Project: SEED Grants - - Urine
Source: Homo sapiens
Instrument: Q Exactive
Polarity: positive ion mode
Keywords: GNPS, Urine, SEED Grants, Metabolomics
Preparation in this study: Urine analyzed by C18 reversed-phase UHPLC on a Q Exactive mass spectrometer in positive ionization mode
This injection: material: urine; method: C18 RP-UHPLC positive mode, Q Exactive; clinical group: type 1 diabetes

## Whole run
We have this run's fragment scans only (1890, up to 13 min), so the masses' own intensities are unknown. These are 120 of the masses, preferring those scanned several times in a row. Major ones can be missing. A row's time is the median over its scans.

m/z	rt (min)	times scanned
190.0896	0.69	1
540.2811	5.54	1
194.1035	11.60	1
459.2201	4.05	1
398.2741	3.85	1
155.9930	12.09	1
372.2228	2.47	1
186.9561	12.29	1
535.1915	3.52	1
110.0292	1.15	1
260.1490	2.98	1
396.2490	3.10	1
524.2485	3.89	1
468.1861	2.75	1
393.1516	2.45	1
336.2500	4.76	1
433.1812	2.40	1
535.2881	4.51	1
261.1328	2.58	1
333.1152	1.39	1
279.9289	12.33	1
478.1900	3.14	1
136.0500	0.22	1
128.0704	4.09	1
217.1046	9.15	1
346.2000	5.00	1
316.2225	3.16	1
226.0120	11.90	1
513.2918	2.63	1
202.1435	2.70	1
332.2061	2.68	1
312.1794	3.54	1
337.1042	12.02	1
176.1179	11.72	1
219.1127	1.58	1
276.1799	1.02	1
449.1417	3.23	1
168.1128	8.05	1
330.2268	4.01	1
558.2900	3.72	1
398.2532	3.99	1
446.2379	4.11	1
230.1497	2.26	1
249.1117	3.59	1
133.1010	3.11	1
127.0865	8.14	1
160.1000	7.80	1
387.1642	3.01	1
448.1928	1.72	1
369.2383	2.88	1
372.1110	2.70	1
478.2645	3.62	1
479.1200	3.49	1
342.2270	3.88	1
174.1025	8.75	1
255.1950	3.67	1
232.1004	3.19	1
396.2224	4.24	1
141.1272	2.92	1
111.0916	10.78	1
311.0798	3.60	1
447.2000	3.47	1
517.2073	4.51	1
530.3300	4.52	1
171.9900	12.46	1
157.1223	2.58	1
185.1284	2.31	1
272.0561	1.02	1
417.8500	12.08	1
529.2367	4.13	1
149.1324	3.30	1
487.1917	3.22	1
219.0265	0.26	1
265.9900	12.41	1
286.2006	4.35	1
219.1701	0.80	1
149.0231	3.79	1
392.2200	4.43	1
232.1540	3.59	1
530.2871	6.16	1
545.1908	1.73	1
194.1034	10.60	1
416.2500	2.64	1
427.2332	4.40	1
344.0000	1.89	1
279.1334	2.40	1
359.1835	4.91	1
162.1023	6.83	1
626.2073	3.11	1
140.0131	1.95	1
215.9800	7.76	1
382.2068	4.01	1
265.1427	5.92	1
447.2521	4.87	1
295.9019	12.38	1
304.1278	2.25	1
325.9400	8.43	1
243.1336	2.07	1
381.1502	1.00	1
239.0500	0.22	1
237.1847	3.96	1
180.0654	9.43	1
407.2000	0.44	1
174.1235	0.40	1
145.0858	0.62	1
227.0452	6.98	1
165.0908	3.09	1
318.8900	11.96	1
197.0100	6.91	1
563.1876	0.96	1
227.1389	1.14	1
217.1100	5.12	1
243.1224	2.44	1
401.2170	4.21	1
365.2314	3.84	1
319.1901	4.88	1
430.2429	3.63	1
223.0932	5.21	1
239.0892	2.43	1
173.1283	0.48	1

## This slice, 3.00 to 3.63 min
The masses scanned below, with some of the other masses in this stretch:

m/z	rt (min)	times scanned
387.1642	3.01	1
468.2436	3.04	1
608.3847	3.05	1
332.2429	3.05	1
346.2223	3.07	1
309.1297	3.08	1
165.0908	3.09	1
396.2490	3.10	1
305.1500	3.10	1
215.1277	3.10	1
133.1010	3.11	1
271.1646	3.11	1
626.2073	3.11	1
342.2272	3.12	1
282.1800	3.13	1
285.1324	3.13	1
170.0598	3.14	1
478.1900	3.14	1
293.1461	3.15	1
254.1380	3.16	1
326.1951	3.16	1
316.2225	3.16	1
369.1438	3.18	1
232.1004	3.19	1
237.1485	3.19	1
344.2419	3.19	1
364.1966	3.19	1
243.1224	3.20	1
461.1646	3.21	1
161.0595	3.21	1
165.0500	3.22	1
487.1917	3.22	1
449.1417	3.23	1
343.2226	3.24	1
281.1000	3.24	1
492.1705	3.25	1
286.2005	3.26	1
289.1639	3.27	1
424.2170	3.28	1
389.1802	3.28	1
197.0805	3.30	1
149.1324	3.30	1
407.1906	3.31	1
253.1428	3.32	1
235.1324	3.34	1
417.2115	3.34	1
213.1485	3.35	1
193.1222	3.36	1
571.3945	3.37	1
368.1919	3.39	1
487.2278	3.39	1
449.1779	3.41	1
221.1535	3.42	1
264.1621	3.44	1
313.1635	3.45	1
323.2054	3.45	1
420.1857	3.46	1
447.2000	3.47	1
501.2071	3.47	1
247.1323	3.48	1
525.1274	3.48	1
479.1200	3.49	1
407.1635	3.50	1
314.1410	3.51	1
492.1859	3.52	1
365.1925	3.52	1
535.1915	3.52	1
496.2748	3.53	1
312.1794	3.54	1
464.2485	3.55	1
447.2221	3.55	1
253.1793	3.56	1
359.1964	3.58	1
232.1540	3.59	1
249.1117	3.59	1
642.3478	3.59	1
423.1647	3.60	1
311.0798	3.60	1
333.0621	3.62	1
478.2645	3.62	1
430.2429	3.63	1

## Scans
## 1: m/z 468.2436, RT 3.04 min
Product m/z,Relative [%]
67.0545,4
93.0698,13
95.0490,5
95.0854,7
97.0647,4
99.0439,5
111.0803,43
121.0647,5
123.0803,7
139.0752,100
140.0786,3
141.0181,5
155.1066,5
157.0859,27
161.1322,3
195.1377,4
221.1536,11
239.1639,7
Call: Ion C20H38NO11+, likely [M+NH4]+ of C20H34O11; structure open.
Fragment ions:
m/z 67.0545 C5H7+
m/z 93.0698 C7H9+
m/z 95.0490 C6H7O+
m/z 95.0854 C7H11+
m/z 97.0647 C6H9O+
m/z 99.0439 C5H7O2+
m/z 111.0803 C7H11O+
m/z 121.0647 C8H9O+
m/z 123.0803 C8H11O+
m/z 139.0752 C8H11O2+
m/z 141.0181 C6H5O4+
m/z 155.1066 C9H15O2+
m/z 157.0859 C8H13O3+
m/z 195.1377 C12H19O2+
m/z 221.1536 C14H21O2+
m/z 239.1639 C14H23O3+

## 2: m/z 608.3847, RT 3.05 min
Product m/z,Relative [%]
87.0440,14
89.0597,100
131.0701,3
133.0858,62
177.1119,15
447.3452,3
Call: Formula C26H54O14, ion [M+NH4]+. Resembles HO-PEG13-OH (OCCOCCOCCOCCOCCOCCOCCOCCOCCOCCOCCOCCOCCO) but not peak for peak; possibly an isomer.
Fragment ions:
m/z 87.0440 C4H7O2+
m/z 89.0597 C4H9O2+
m/z 133.0858 C6H13O3+
m/z 177.1119 C8H17O4+

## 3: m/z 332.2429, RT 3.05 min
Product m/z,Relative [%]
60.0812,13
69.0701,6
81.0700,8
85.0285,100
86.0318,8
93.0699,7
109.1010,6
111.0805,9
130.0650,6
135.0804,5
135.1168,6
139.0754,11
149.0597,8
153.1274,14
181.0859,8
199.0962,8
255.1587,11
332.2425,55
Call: CAR 10:0;O, C17H33NO5, [M+H]+; acylcarnitine by its class-specific fragments.
Fragment ions:
m/z 60.0812 C3H10N+
m/z 69.0701 C5H9+
m/z 81.0700 C6H9+
m/z 85.0285 C4H5O2+
m/z 93.0699 C7H9+
m/z 109.1010 C8H13+
m/z 111.0805 C7H11O+
m/z 130.0650 C9H8N+
m/z 135.0804 C9H11O+
m/z 135.1168 C10H15+
m/z 139.0754 C8H11O2+
m/z 149.0597 C9H9O2+
m/z 153.1274 C10H17O+
m/z 181.0859 C10H13O3+
m/z 255.1587 C14H23O4+
m/z 332.2425 precursor

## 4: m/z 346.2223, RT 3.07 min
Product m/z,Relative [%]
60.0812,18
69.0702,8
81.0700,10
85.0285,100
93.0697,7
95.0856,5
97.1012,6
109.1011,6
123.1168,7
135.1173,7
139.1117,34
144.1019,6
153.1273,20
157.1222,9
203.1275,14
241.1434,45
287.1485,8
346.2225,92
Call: Lipid: CAR 10:1;O2 (C17H31NO6, [M+H]+).
Fragment ions:
m/z 60.0812 C3H10N+
m/z 69.0702 C5H9+
m/z 81.0700 C6H9+
m/z 85.0285 C4H5O2+
m/z 93.0697 C7H9+
m/z 95.0856 C7H11+
m/z 97.1012 C7H13+
m/z 109.1011 C8H13+
m/z 123.1168 C9H15+
m/z 135.1173 C10H15+
m/z 139.1117 C9H15O+
m/z 144.1019 C7H14NO2+
m/z 153.1273 C10H17O+
m/z 157.1222 C9H17O2+
m/z 203.1275 C10H19O4+
m/z 241.1434 C13H21O4+
m/z 287.1485 C14H23O6+ (loss of C3H9N)
m/z 346.2225 precursor

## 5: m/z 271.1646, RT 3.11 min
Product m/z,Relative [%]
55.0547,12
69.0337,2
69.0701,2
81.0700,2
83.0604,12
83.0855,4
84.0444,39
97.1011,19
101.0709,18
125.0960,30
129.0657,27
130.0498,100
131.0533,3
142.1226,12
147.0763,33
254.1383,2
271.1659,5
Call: Ion formula C13H23N2O4+; adduct and structure open. Likely class: Carboxylic acids and derivatives.
Fragment ions:
m/z 55.0547 C4H7+
m/z 83.0604 C4H7N2+
m/z 84.0444 C4H6NO+
m/z 97.1011 C7H13+
m/z 101.0709 C4H9N2O+
m/z 125.0960 C8H13O+
m/z 129.0657 C5H9N2O2+
m/z 130.0498 C5H8NO3+
m/z 142.1226 C8H16NO+
m/z 147.0763 C5H11N2O3+
m/z 271.1659 precursor

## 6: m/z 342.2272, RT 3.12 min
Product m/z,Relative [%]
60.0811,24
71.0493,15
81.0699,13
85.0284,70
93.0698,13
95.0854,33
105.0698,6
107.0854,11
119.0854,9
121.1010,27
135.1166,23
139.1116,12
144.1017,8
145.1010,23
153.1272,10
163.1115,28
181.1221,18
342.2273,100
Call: acylcarnitine; CAR 11:2;O; C18H31NO5; [M+H]+.
Fragment ions:
m/z 60.0811 C3H10N+
m/z 71.0493 C4H7O+
m/z 81.0699 C6H9+
m/z 85.0284 C4H5O2+
m/z 93.0698 C7H9+
m/z 95.0854 C7H11+
m/z 105.0698 C8H9+
m/z 107.0854 C8H11+
m/z 119.0854 C9H11+
m/z 121.1010 C9H13+
m/z 135.1166 C10H15+
m/z 139.1116 C9H15O+
m/z 144.1017 C7H14NO2+
m/z 145.1010 C11H13+
m/z 153.1272 C10H17O+
m/z 163.1115 C11H15O+
m/z 181.1221 C11H17O2+
m/z 342.2273 precursor

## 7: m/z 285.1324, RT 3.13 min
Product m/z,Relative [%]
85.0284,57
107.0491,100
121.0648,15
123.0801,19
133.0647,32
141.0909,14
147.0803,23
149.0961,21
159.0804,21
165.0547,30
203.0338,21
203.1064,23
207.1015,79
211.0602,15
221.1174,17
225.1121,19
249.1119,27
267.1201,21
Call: Ion formula C14H21O6+; adduct and structure open.
Fragment ions:
m/z 85.0284 C4H5O2+
m/z 107.0491 C7H7O+
m/z 121.0648 C8H9O+
m/z 123.0801 C8H11O+
m/z 133.0647 C9H9O+
m/z 141.0909 C8H13O2+
m/z 147.0803 C10H11O+
m/z 149.0961 C10H13O+
m/z 159.0804 C11H11O+
m/z 165.0547 C9H9O3+
m/z 203.1064 C13H15O2+
m/z 207.1015 C12H15O3+ (loss of C2H6O3)
m/z 211.0602 C10H11O5+ (loss of C4H10O)
m/z 221.1174 C13H17O3+ (loss of CH2O2 + H2O)
m/z 225.1121 C12H17O4+ (loss of C2H4O2)
m/z 249.1119 C14H17O4+ (loss of 2 H2O)

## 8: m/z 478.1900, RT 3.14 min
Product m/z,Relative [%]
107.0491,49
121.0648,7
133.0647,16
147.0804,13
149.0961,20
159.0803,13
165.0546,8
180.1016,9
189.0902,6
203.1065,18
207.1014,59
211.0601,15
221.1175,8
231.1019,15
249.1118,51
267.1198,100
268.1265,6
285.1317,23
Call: Ion C20H32NO12+, likely [M+NH4]+ of C20H28O12; structure open.
Fragment ions:
m/z 107.0491 C7H7O+
m/z 121.0648 C8H9O+
m/z 133.0647 C9H9O+
m/z 147.0804 C10H11O+
m/z 149.0961 C10H13O+
m/z 159.0803 C11H11O+
m/z 165.0546 C9H9O3+
m/z 180.1016 C10H14NO2+
m/z 189.0902 C12H13O2+
m/z 203.1065 C13H15O2+
m/z 207.1014 C12H15O3+
m/z 211.0601 C10H11O5+
m/z 221.1175 C13H17O3+
m/z 231.1019 C14H15O3+
m/z 249.1118 C14H17O4+

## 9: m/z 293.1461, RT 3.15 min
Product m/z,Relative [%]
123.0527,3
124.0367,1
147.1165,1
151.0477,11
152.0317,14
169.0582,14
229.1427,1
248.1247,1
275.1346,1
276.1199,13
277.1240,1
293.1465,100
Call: A weak lead: FA 8:1 amide of glutamine, C13H22N2O4, [M+Na]+.
Fragment ions:
m/z 123.0527 C4H8N2NaO+
m/z 124.0367 C4H7NNaO2+
m/z 147.1165 C11H15+
m/z 151.0477 C5H8N2NaO2+
m/z 152.0317 C5H7NNaO3+
m/z 169.0582 C5H10N2NaO3+
m/z 229.1427 C12H21O4+ (loss of CHN2Na)
m/z 248.1247 C12H19NNaO3+ (loss of CH3NO)
m/z 276.1199 C13H19NNaO4+ (loss of NH3)
m/z 293.1465 precursor

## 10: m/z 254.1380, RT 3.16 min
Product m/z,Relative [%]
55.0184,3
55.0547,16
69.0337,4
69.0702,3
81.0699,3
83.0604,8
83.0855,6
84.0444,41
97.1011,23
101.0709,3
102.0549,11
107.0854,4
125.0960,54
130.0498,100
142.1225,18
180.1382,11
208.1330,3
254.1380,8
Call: Ion formula C13H20NO4+; adduct and structure open. Likely class: Carboxylic acids and derivatives.
Fragment ions:
m/z 55.0547 C4H7+
m/z 83.0855 C6H11+
m/z 84.0444 C4H6NO+
m/z 97.1011 C7H13+
m/z 102.0549 C4H8NO2+
m/z 125.0960 C8H13O+
m/z 130.0498 C5H8NO3+
m/z 142.1225 C8H16NO+
m/z 180.1382 C11H18NO+ (loss of C2H2O3)
m/z 254.1380 precursor

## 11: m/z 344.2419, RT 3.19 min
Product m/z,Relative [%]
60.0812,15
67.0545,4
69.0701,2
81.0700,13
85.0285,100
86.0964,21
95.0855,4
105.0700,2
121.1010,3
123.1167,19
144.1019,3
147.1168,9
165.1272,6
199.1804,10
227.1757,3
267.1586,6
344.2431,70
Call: CAR 11:1;O, C18H33NO5, [M+H]+; acylcarnitine by its class-specific fragments.
Fragment ions:
m/z 60.0812 C3H10N+
m/z 81.0700 C6H9+
m/z 85.0285 C4H5O2+
m/z 86.0964 C5H12N+
m/z 95.0855 C7H11+
m/z 123.1167 C9H15+
m/z 147.1168 C11H15+
m/z 165.1272 C11H17O+
m/z 267.1586 C15H23O4+
m/z 344.2431 precursor

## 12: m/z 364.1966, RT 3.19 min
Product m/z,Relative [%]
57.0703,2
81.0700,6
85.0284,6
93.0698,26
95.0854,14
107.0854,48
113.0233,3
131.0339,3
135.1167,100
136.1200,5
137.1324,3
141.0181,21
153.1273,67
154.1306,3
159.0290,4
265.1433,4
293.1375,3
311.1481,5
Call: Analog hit: 2-(hydroxymethyl)-6-(6-hydroxy-6-methyl-3-propan-2-ylcyclohex-3-en-1-yl)oxyoxane-3,4,5-triol | CC(C)C1=CCC(C)(O)C(OC2OC(CO)C(O)C(O)C2O)C1 | [M+NH4]+ | delta +13.9793 | +O -H2. (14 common, 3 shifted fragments) Ion C16H30NO8+, neutral C16H26O8. Reads as CH2 oxidized to a carbonyl. The formula is firmer than the structure.
Fragment ions:
m/z 57.0703 C4H9+
m/z 81.0700 C6H9+
m/z 85.0284 C4H5O2+
m/z 93.0698 C7H9+
m/z 95.0854 C7H11+
m/z 107.0854 C8H11+
m/z 135.1167 C10H15+
m/z 141.0181 C6H5O4+
m/z 153.1273 C10H17O+
m/z 159.0290 C6H7O5+

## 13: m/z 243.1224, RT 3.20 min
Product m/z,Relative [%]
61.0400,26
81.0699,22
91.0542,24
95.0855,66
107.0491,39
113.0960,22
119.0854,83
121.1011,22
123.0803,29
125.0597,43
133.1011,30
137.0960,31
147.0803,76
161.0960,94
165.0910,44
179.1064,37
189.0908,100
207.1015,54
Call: Ion C12H19O5+, likely [M+H]+ of C12H18O5; structure open.
Fragment ions:
m/z 81.0699 C6H9+
m/z 91.0542 C7H7+
m/z 95.0855 C7H11+
m/z 107.0491 C7H7O+
m/z 113.0960 C7H13O+
m/z 119.0854 C9H11+
m/z 121.1011 C9H13+
m/z 123.0803 C8H11O+
m/z 125.0597 C7H9O2+
m/z 133.1011 C10H13+
m/z 137.0960 C9H13O+
m/z 147.0803 C10H11O+
m/z 161.0960 C11H13O+
m/z 165.0910 C10H13O2+ (loss of C2H6O3)
m/z 179.1064 C11H15O2+ (loss of CH2O2 + H2O)
m/z 189.0908 C12H13O2+ (loss of 3 H2O)
m/z 207.1015 C12H15O3+ (loss of 2 H2O)

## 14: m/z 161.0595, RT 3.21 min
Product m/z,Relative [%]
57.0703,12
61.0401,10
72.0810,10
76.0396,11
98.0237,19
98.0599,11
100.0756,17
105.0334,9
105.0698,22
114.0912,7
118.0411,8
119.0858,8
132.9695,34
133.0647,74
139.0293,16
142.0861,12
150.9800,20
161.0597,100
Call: Ion formula C10H9O2+; adduct and structure open.

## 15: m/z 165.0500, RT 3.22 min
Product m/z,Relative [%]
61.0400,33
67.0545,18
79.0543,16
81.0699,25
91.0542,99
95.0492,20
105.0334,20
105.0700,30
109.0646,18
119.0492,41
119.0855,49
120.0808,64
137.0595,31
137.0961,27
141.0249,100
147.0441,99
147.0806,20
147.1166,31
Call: By mass alone: 105.0700 C8H9+, 91.0542 C7H7+, 79.0543 C6H7+. Formula: undetermined. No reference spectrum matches.

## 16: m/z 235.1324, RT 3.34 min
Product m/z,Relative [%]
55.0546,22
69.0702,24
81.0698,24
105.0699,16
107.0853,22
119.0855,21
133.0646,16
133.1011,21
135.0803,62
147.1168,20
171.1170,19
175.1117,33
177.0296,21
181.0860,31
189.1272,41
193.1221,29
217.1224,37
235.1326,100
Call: Ion formula C14H19O3+; adduct and structure open.
Fragment ions:
m/z 55.0546 C4H7+
m/z 69.0702 C5H9+
m/z 81.0698 C6H9+
m/z 105.0699 C8H9+
m/z 107.0853 C8H11+
m/z 119.0855 C9H11+
m/z 133.0646 C9H9O+
m/z 133.1011 C10H13+
m/z 135.0803 C9H11O+
m/z 147.1168 C11H15+ (loss of C3H4O3)
m/z 171.1170 C13H15+ (loss of CH2O2 + H2O)
m/z 175.1117 C12H15O+ (loss of C2H4O2)
m/z 181.0860 C10H13O3+ (loss of C4H6)
m/z 189.1272 C13H17O+ (loss of CH2O2)
m/z 193.1221 C12H17O2+ (loss of C2H2O)
m/z 217.1224 C14H17O2+ (loss of H2O)
m/z 235.1326 precursor

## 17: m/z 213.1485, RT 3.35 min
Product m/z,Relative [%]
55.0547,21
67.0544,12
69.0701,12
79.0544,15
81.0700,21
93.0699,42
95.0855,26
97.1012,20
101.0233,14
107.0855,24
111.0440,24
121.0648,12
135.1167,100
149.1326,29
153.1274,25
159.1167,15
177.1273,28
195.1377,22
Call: Ion formula C12H21O3+; adduct and structure open.
Fragment ions:
m/z 55.0547 C4H7+
m/z 67.0544 C5H7+
m/z 69.0701 C5H9+
m/z 79.0544 C6H7+
m/z 81.0700 C6H9+
m/z 93.0699 C7H9+
m/z 95.0855 C7H11+
m/z 97.1012 C7H13+
m/z 101.0233 C4H5O3+
m/z 107.0855 C8H11+
m/z 111.0440 C6H7O2+
m/z 135.1167 C10H15+ (loss of C2H6O3)
m/z 149.1326 C11H17+ (loss of CH2O2 + H2O)
m/z 153.1274 C10H17O+ (loss of C2H4O2)
m/z 159.1167 C12H15+ (loss of 3 H2O)
m/z 177.1273 C12H17O+ (loss of 2 H2O)
m/z 195.1377 C12H19O2+ (loss of H2O)

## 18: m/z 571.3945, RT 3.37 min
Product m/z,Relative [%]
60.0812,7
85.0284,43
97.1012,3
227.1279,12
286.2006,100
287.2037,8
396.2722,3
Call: Ion formula C30H55N2O8+; adduct and structure open. Likely class: Fatty Acyls.
Fragment ions:
m/z 60.0812 C3H10N+
m/z 85.0284 C4H5O2+
m/z 227.1279 C12H19O4+
m/z 286.2006 C15H28NO4+

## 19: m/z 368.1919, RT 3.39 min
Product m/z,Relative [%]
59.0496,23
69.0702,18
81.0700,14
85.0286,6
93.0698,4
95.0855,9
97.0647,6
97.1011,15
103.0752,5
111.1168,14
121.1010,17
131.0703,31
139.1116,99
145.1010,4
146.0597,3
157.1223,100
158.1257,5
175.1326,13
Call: Best ion formula, uncertain: C16H26N5O5+. This spectrum alone may not be enough to confirm it.
Structure candidates for C16H25N5O5 [M+H]+, most likely first:
CC(NC(=O)C1CCCN1C=O)C(=O)NCC(=O)N1CCCC1C(N)=O (in silico), p=0.11
not listed, p=0.89
Fragment ions:
m/z 59.0496 C3H7O+
m/z 69.0702 C5H9+
m/z 81.0700 C6H9+
m/z 85.0286 C4H5O2+
m/z 93.0698 C7H9+
m/z 95.0855 C7H11+
m/z 97.0647 C6H9O+
m/z 97.1011 C7H13+
m/z 103.0752 C5H11O2+
m/z 111.1168 C8H15+
m/z 121.1010 C9H13+
m/z 131.0703 C6H11O3+
m/z 139.1116 C9H15O+
m/z 145.1010 C11H13+
m/z 157.1223 C9H17O2+
m/z 175.1326 C9H19O3+

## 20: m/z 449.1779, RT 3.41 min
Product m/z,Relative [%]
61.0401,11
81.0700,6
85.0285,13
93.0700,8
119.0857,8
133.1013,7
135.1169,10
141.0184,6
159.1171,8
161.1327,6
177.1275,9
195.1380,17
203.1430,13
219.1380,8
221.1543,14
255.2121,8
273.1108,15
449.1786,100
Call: Ion C21H30NaO9+, likely [M+Na]+ of C21H30O9; structure open. This ion alone may not settle the call.
Fragment ions:
m/z 81.0700 C6H9+
m/z 85.0285 C4H5O2+
m/z 93.0700 C7H9+
m/z 119.0857 C9H11+
m/z 133.1013 C10H13+
m/z 135.1169 C10H15+
m/z 141.0184 C6H5O4+
m/z 159.1171 C12H15+
m/z 161.1327 C12H17+
m/z 177.1275 C12H17O+
m/z 195.1380 C12H19O2+
m/z 203.1430 C14H19O+
m/z 219.1380 C14H19O2+
m/z 221.1543 C14H21O2+
m/z 449.1786 precursor

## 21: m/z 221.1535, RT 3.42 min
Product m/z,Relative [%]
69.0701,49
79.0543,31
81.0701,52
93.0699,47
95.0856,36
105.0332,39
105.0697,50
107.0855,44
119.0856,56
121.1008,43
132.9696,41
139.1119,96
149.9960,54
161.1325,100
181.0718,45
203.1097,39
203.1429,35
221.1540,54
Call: Ion formula C14H21O2+; adduct and structure open.
Fragment ions:
m/z 69.0701 C5H9+
m/z 79.0543 C6H7+
m/z 81.0701 C6H9+
m/z 93.0699 C7H9+
m/z 95.0856 C7H11+
m/z 105.0332 C7H5O+
m/z 105.0697 C8H9+
m/z 107.0855 C8H11+
m/z 119.0856 C9H11+
m/z 121.1008 C9H13+
m/z 139.1119 C9H15O+ (loss of C5H6O)
m/z 161.1325 C12H17+ (loss of C2H4O2)
m/z 203.1429 C14H19O+ (loss of H2O)
m/z 221.1540 precursor

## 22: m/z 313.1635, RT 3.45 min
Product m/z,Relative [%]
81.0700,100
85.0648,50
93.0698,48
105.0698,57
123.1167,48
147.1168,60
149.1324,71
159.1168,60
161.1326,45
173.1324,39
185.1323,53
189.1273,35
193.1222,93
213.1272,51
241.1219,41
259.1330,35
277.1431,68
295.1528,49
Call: Formula only (level 4): ion C16H25O6+; adduct uncertain.
Fragment ions:
m/z 81.0700 C6H9+
m/z 85.0648 C5H9O+
m/z 93.0698 C7H9+
m/z 105.0698 C8H9+
m/z 123.1167 C9H15+
m/z 147.1168 C11H15+
m/z 149.1324 C11H17+
m/z 159.1168 C12H15+
m/z 161.1326 C12H17+
m/z 173.1324 C13H17+
m/z 185.1323 C14H17+
m/z 189.1273 C13H17O+
m/z 193.1222 C12H17O2+
m/z 213.1272 C15H17O+
m/z 241.1219 C16H17O2+
m/z 259.1330 C16H19O3+ (loss of 3 H2O)
m/z 277.1431 C16H21O4+ (loss of 2 H2O)
m/z 295.1528 C16H23O5+ (loss of H2O)

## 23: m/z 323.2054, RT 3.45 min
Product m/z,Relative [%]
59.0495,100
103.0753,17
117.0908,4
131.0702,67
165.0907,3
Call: Ion C15H31O7+, likely [M+H]+ of C15H30O7; structure open. Likely class: Organooxygen compounds.
Structure candidates for C15H30O7 [M+H]+, most likely first:
CC(O)COC(C)COC(C)COC(C)COC(C)C(=O)O (in silico), p=0.16
CC(O)COC(C)COC(C)COC(C)COCCC(=O)O, p=0.03
not listed, p=0.81
Fragment ions:
m/z 59.0495 C3H7O+
m/z 103.0753 C5H11O2+
m/z 117.0908 C6H13O2+
m/z 131.0702 C6H11O3+

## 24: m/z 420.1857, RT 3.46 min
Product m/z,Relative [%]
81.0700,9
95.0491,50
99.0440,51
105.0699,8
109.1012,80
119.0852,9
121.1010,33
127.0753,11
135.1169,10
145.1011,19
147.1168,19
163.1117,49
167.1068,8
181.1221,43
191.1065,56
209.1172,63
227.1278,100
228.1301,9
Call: Ion C18H30NO10+, likely [M+NH4]+ of C18H26O10; structure open.
Fragment ions:
m/z 81.0700 C6H9+
m/z 95.0491 C6H7O+
m/z 99.0440 C5H7O2+
m/z 105.0699 C8H9+
m/z 109.1012 C8H13+
m/z 119.0852 C9H11+
m/z 121.1010 C9H13+
m/z 127.0753 C7H11O2+
m/z 135.1169 C10H15+
m/z 145.1011 C11H13+
m/z 147.1168 C11H15+
m/z 163.1117 C11H15O+
m/z 167.1068 C10H15O2+
m/z 181.1221 C11H17O2+
m/z 191.1065 C12H15O2+
m/z 209.1172 C12H17O3+
m/z 227.1278 C12H19O4+

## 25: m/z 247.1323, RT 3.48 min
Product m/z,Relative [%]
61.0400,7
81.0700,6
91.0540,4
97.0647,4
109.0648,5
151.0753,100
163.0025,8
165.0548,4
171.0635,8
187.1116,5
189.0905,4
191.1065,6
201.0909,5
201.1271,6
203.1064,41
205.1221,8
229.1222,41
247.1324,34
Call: Ion formula C15H19O3+; adduct and structure open. Likely class: Benzopyrans.
Fragment ions:
m/z 81.0700 C6H9+
m/z 109.0648 C7H9O+
m/z 151.0753 C9H11O2+ (loss of C6H8O)
m/z 187.1116 C13H15O+ (loss of C2H4O2)
m/z 189.0905 C12H13O2+ (loss of C3H6O)
m/z 191.1065 C12H15O2+ (loss of C3H4O)
m/z 201.0909 C13H13O2+ (loss of C2H6O)
m/z 201.1271 C14H17O+ (loss of CH2O2)
m/z 203.1064 C13H15O2+ (loss of C2H4O)
m/z 205.1221 C13H17O2+ (loss of C2H2O)
m/z 229.1222 C15H17O2+ (loss of H2O)
m/z 247.1324 precursor

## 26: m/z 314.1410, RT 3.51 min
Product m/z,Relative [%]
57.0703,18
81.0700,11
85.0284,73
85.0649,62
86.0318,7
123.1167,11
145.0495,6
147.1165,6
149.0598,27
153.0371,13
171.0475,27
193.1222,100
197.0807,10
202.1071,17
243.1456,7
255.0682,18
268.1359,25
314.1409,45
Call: Ion C15H24NO4S+, likely [M+H]+ of C15H23NO4S; structure open.
Fragment ions:
m/z 57.0703 C4H9+
m/z 81.0700 C6H9+
m/z 85.0284 C4H5O2+
m/z 85.0649 C5H9O+
m/z 123.1167 C9H15+
m/z 145.0495 C6H9O4+
m/z 147.1165 C11H15+
m/z 149.0598 C9H9O2+
m/z 153.0371 C8H9OS+
m/z 171.0475 C8H11O2S+
m/z 193.1222 C12H17O2+
m/z 197.0807 C10H13O4+
m/z 202.1071 C9H16NO4+
m/z 255.0682 C12H15O4S+ (loss of C3H9N)
m/z 268.1359 C14H22NO2S+ (loss of CH2O2)
m/z 314.1409 precursor

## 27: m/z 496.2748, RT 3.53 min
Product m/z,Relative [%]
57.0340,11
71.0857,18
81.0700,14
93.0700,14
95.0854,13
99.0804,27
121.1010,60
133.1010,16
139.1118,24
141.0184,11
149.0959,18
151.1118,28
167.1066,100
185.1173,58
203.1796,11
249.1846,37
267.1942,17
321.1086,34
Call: Ion C22H42NO11+, likely [M+NH4]+ of C22H38O11; structure open.
Fragment ions:
m/z 57.0340 C3H5O+
m/z 71.0857 C5H11+
m/z 81.0700 C6H9+
m/z 93.0700 C7H9+
m/z 95.0854 C7H11+
m/z 99.0804 C6H11O+
m/z 121.1010 C9H13+
m/z 133.1010 C10H13+
m/z 139.1118 C9H15O+
m/z 141.0184 C6H5O4+
m/z 149.0959 C10H13O+
m/z 151.1118 C10H15O+
m/z 167.1066 C10H15O2+
m/z 185.1173 C10H17O3+
m/z 203.1796 C15H23+
m/z 249.1846 C16H25O2+
m/z 267.1942 C16H27O3+

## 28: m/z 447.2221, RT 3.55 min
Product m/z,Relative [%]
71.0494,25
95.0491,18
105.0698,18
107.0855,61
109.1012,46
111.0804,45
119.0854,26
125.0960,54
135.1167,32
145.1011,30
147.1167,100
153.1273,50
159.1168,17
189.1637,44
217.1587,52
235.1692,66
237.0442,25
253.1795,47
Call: Ion formula C21H35O10+; adduct and structure open.
Fragment ions:
m/z 71.0494 C4H7O+
m/z 95.0491 C6H7O+
m/z 105.0698 C8H9+
m/z 107.0855 C8H11+
m/z 109.1012 C8H13+
m/z 111.0804 C7H11O+
m/z 119.0854 C9H11+
m/z 125.0960 C8H13O+
m/z 135.1167 C10H15+
m/z 145.1011 C11H13+
m/z 147.1167 C11H15+
m/z 153.1273 C10H17O+
m/z 159.1168 C12H15+
m/z 189.1637 C14H21+
m/z 217.1587 C15H21O+
m/z 235.1692 C15H23O2+
m/z 253.1795 C15H25O3+

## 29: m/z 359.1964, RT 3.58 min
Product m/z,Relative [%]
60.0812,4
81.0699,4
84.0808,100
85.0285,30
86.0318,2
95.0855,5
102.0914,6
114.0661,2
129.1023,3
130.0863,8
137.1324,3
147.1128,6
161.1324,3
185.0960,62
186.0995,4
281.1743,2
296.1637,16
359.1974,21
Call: Ion C20H27N2O4+, likely [M+H]+ of C20H26N2O4; structure open.
Structure candidates for C20H26N2O4 [M+H]+, most likely first:
COc1ccc2cc(C(C)C(=O)NC(CCCCN)C(=O)O)ccc2c1, p=0.21
COc1ccc2cc(C(C)C(=O)NCCCCC(N)C(=O)O)ccc2c1, p=0.14
not listed, p=0.65
Fragment ions:
m/z 81.0699 C6H9+
m/z 84.0808 C5H10N+
m/z 85.0285 C4H5O2+
m/z 95.0855 C7H11+
m/z 102.0914 C5H12NO+
m/z 130.0863 C6H12NO2+
m/z 147.1128 C6H15N2O2+
m/z 185.0960 C13H13O+
m/z 296.1637 C19H22NO2+ (loss of CH5NO2)
m/z 359.1974 precursor

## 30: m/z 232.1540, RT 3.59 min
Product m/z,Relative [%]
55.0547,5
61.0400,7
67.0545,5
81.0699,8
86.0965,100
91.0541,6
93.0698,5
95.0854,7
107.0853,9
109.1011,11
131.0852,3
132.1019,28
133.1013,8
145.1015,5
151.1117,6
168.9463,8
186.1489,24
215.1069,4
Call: Ion formula C11H22NO4+; adduct and structure open. Likely class: Carboxylic acids and derivatives.
Fragment ions:
m/z 55.0547 C4H7+
m/z 67.0545 C5H7+
m/z 81.0699 C6H9+
m/z 86.0965 C5H12N+
m/z 91.0541 C7H7+
m/z 93.0698 C7H9+
m/z 95.0854 C7H11+
m/z 107.0853 C8H11+
m/z 109.1011 C8H13+
m/z 132.1019 C6H14NO2+
m/z 133.1013 C10H13+
m/z 151.1117 C10H15O+
m/z 186.1489 C10H20NO2+ (loss of CH2O2)

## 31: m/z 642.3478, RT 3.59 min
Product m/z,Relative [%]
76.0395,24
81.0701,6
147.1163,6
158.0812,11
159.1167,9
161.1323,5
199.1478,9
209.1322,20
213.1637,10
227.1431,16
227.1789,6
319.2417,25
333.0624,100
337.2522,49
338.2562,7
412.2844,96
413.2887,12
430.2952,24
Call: Ion C32H52NO12+, likely [M+H]+ of C32H51NO12; structure open. Likely class: Steroids and steroid derivatives.
Structure candidates for C32H51NO12 [M+H]+, most likely first:
CC(CCC(=O)NCC(=O)O)C1CCC2C3C(O)CC4CC(OC5OC(C(=O)O)C(O)C(O)C5O)CCC4(C)C3CC(O)C12C, p=0.43
CC(CCC(=O)NCC(=O)O)C1CCC2C3CCC4CC(OC5OC(C(=O)O)C(O)C(O)C5O)CC(O)C4(C)C3CC(O)C12C, p=0.09
not listed, p=0.48
Fragment ions:
m/z 76.0395 C2H6NO2+
m/z 81.0701 C6H9+
m/z 147.1163 C11H15+
m/z 158.0812 C7H12NO3+
m/z 159.1167 C12H15+
m/z 161.1323 C12H17+
m/z 199.1478 C15H19+
m/z 209.1322 C16H17+
m/z 213.1637 C16H21+
m/z 227.1431 C16H19O+
m/z 227.1789 C17H23+
m/z 319.2417 C24H31+
m/z 333.0624 C19H11NO5+•
m/z 337.2522 C24H33O+
m/z 412.2844 C26H38NO3+
m/z 430.2952 C26H40NO4+

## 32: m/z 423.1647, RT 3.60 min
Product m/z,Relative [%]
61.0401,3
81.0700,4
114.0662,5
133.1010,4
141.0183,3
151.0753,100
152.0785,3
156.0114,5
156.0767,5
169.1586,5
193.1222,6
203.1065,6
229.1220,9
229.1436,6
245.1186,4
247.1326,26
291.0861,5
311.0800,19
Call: Ion formula C21H27O9+; adduct and structure open.
Fragment ions:
m/z 81.0700 C6H9+
m/z 133.1010 C10H13+
m/z 151.0753 C9H11O2+
m/z 169.1586 C11H21O+
m/z 193.1222 C12H17O2+
m/z 203.1065 C13H15O2+
m/z 229.1220 C15H17O2+
m/z 229.1436 C12H21O4+
m/z 247.1326 C15H19O3+
m/z 291.0861 C15H15O6+

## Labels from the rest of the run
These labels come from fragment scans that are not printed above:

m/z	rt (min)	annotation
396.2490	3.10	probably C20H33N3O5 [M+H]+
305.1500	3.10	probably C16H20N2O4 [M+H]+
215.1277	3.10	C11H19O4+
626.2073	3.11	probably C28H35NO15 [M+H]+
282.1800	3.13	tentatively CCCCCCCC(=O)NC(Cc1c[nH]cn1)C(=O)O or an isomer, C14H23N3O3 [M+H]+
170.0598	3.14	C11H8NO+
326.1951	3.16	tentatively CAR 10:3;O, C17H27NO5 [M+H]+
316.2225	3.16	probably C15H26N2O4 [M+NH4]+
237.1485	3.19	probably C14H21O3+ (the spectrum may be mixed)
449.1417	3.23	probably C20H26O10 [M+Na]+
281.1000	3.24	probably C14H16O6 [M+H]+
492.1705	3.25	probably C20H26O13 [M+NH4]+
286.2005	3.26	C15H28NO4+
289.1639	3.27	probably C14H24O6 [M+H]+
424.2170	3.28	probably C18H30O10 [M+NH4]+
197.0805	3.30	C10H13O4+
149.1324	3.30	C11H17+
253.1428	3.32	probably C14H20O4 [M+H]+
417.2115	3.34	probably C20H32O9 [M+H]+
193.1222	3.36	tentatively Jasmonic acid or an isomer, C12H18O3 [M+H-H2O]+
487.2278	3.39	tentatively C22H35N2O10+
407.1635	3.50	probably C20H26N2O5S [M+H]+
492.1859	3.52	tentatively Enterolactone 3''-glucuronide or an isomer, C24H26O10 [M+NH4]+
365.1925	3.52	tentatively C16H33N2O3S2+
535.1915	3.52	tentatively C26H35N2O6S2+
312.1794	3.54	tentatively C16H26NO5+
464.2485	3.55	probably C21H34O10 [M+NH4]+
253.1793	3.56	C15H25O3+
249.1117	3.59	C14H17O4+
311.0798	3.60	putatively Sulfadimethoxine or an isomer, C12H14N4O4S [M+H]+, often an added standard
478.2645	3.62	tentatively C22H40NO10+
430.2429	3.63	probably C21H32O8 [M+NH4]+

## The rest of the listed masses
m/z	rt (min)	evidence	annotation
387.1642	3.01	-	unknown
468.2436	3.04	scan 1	probably C20H34O11 [M+NH4]+
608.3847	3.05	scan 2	tentatively HO-PEG13-OH or an isomer, C26H54O14 [M+NH4]+, usually a lab contaminant
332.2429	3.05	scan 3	CAR 10:0;O, C17H33NO5 [M+H]+
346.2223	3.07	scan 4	CAR 10:1;O2, C17H31NO6 [M+H]+
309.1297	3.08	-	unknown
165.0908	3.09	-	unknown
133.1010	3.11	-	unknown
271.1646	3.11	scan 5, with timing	probably [M+H]+ of the molecule that gives 293.1461 (tentatively FA 8:1 amide of glutamine)
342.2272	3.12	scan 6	CAR 11:2;O, C18H31NO5 [M+H]+
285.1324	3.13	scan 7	C14H21O6+
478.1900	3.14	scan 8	probably C20H28O12 [M+NH4]+
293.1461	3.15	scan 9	tentatively FA 8:1 amide of glutamine, C13H22N2O4 [M+Na]+
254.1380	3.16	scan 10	C13H20NO4+, in a PEG-type series, so probably a contaminant
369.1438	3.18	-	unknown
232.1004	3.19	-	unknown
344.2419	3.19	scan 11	CAR 11:1;O, C18H33NO5 [M+H]+
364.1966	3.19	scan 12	probably C16H26O8 [M+NH4]+
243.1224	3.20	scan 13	probably C12H18O5 [M+H]+
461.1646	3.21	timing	probably [M+H]+ of the molecule that gives 478.1900 (C20H28O12)
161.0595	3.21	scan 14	probably C10H9O2+
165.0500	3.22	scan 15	unknown
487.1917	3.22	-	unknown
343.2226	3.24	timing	probably [M+NH4]+ of the molecule that gives 326.1951 (tentatively CAR 10:3;O)
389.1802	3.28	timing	probably [M+H-H2O]+ of the molecule that gives 424.2170 (C18H30O10)
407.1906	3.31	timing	probably [M+H]+ of the molecule that gives 424.2170 (C18H30O10)
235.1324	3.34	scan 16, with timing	probably [M+H-H2O]+ of the molecule that gives 253.1428 (C14H20O4)
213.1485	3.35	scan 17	C12H21O3+
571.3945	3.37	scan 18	C30H55N2O8+
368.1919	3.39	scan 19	tentatively C16H26N5O5+
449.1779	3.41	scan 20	probably C21H30O9 [M+Na]+
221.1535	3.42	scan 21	C14H21O2+
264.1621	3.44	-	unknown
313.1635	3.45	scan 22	C16H25O6+
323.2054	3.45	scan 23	probably C15H30O7 [M+H]+
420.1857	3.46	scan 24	probably C18H26O10 [M+NH4]+
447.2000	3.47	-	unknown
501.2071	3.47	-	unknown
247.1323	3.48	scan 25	C15H19O3+
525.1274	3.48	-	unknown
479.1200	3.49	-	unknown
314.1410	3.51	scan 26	probably C15H23NO4S [M+H]+
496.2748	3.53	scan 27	probably C22H38O11 [M+NH4]+
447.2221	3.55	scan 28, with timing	probably [M+H]+ of the molecule that gives 464.2485 (C21H34O10)
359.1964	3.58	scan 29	probably C20H26N2O4 [M+H]+
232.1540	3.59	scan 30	C11H22NO4+
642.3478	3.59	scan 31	probably C32H51NO12 [M+H]+
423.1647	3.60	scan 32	C21H27O9+
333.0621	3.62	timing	probably [M+Na]+ of the molecule that gives 311.0798 (putatively Sulfadimethoxine or an isomer), often an added standard

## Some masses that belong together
- At 3.14 min, 2 masses probably come from one molecule, C20H28O12: 478.1900 [M+NH4]+ and 461.1646 [M+H]+.
- At 3.15 min, 2 masses probably come from one molecule, tentatively FA 8:1 amide of glutamine (C13H22N2O4): 293.1461 [M+Na]+ and 271.1646 [M+H]+.
- At 3.16 min, 2 masses probably come from one molecule, tentatively CAR 10:3;O (C17H27NO5): 326.1951 [M+H]+ and 343.2226 [M+NH4]+.
- At 3.28 min, 3 masses probably come from one molecule, C18H30O10: 424.2170 [M+NH4]+, 407.1906 [M+H]+ and 389.1802 [M+H-H2O]+.
- At 3.32 min, 2 masses probably come from one molecule, C14H20O4: 253.1428 [M+H]+ and 235.1324 [M+H-H2O]+.
- At 3.55 min, 2 masses probably come from one molecule, C21H34O10: 464.2485 [M+NH4]+ and 447.2221 [M+H]+.
- At 3.60 min, 2 masses probably come from one molecule, putatively Sulfadimethoxine or an isomer (C12H14N4O4S), often an added standard: 311.0798 [M+H]+ and 333.0621 [M+Na]+.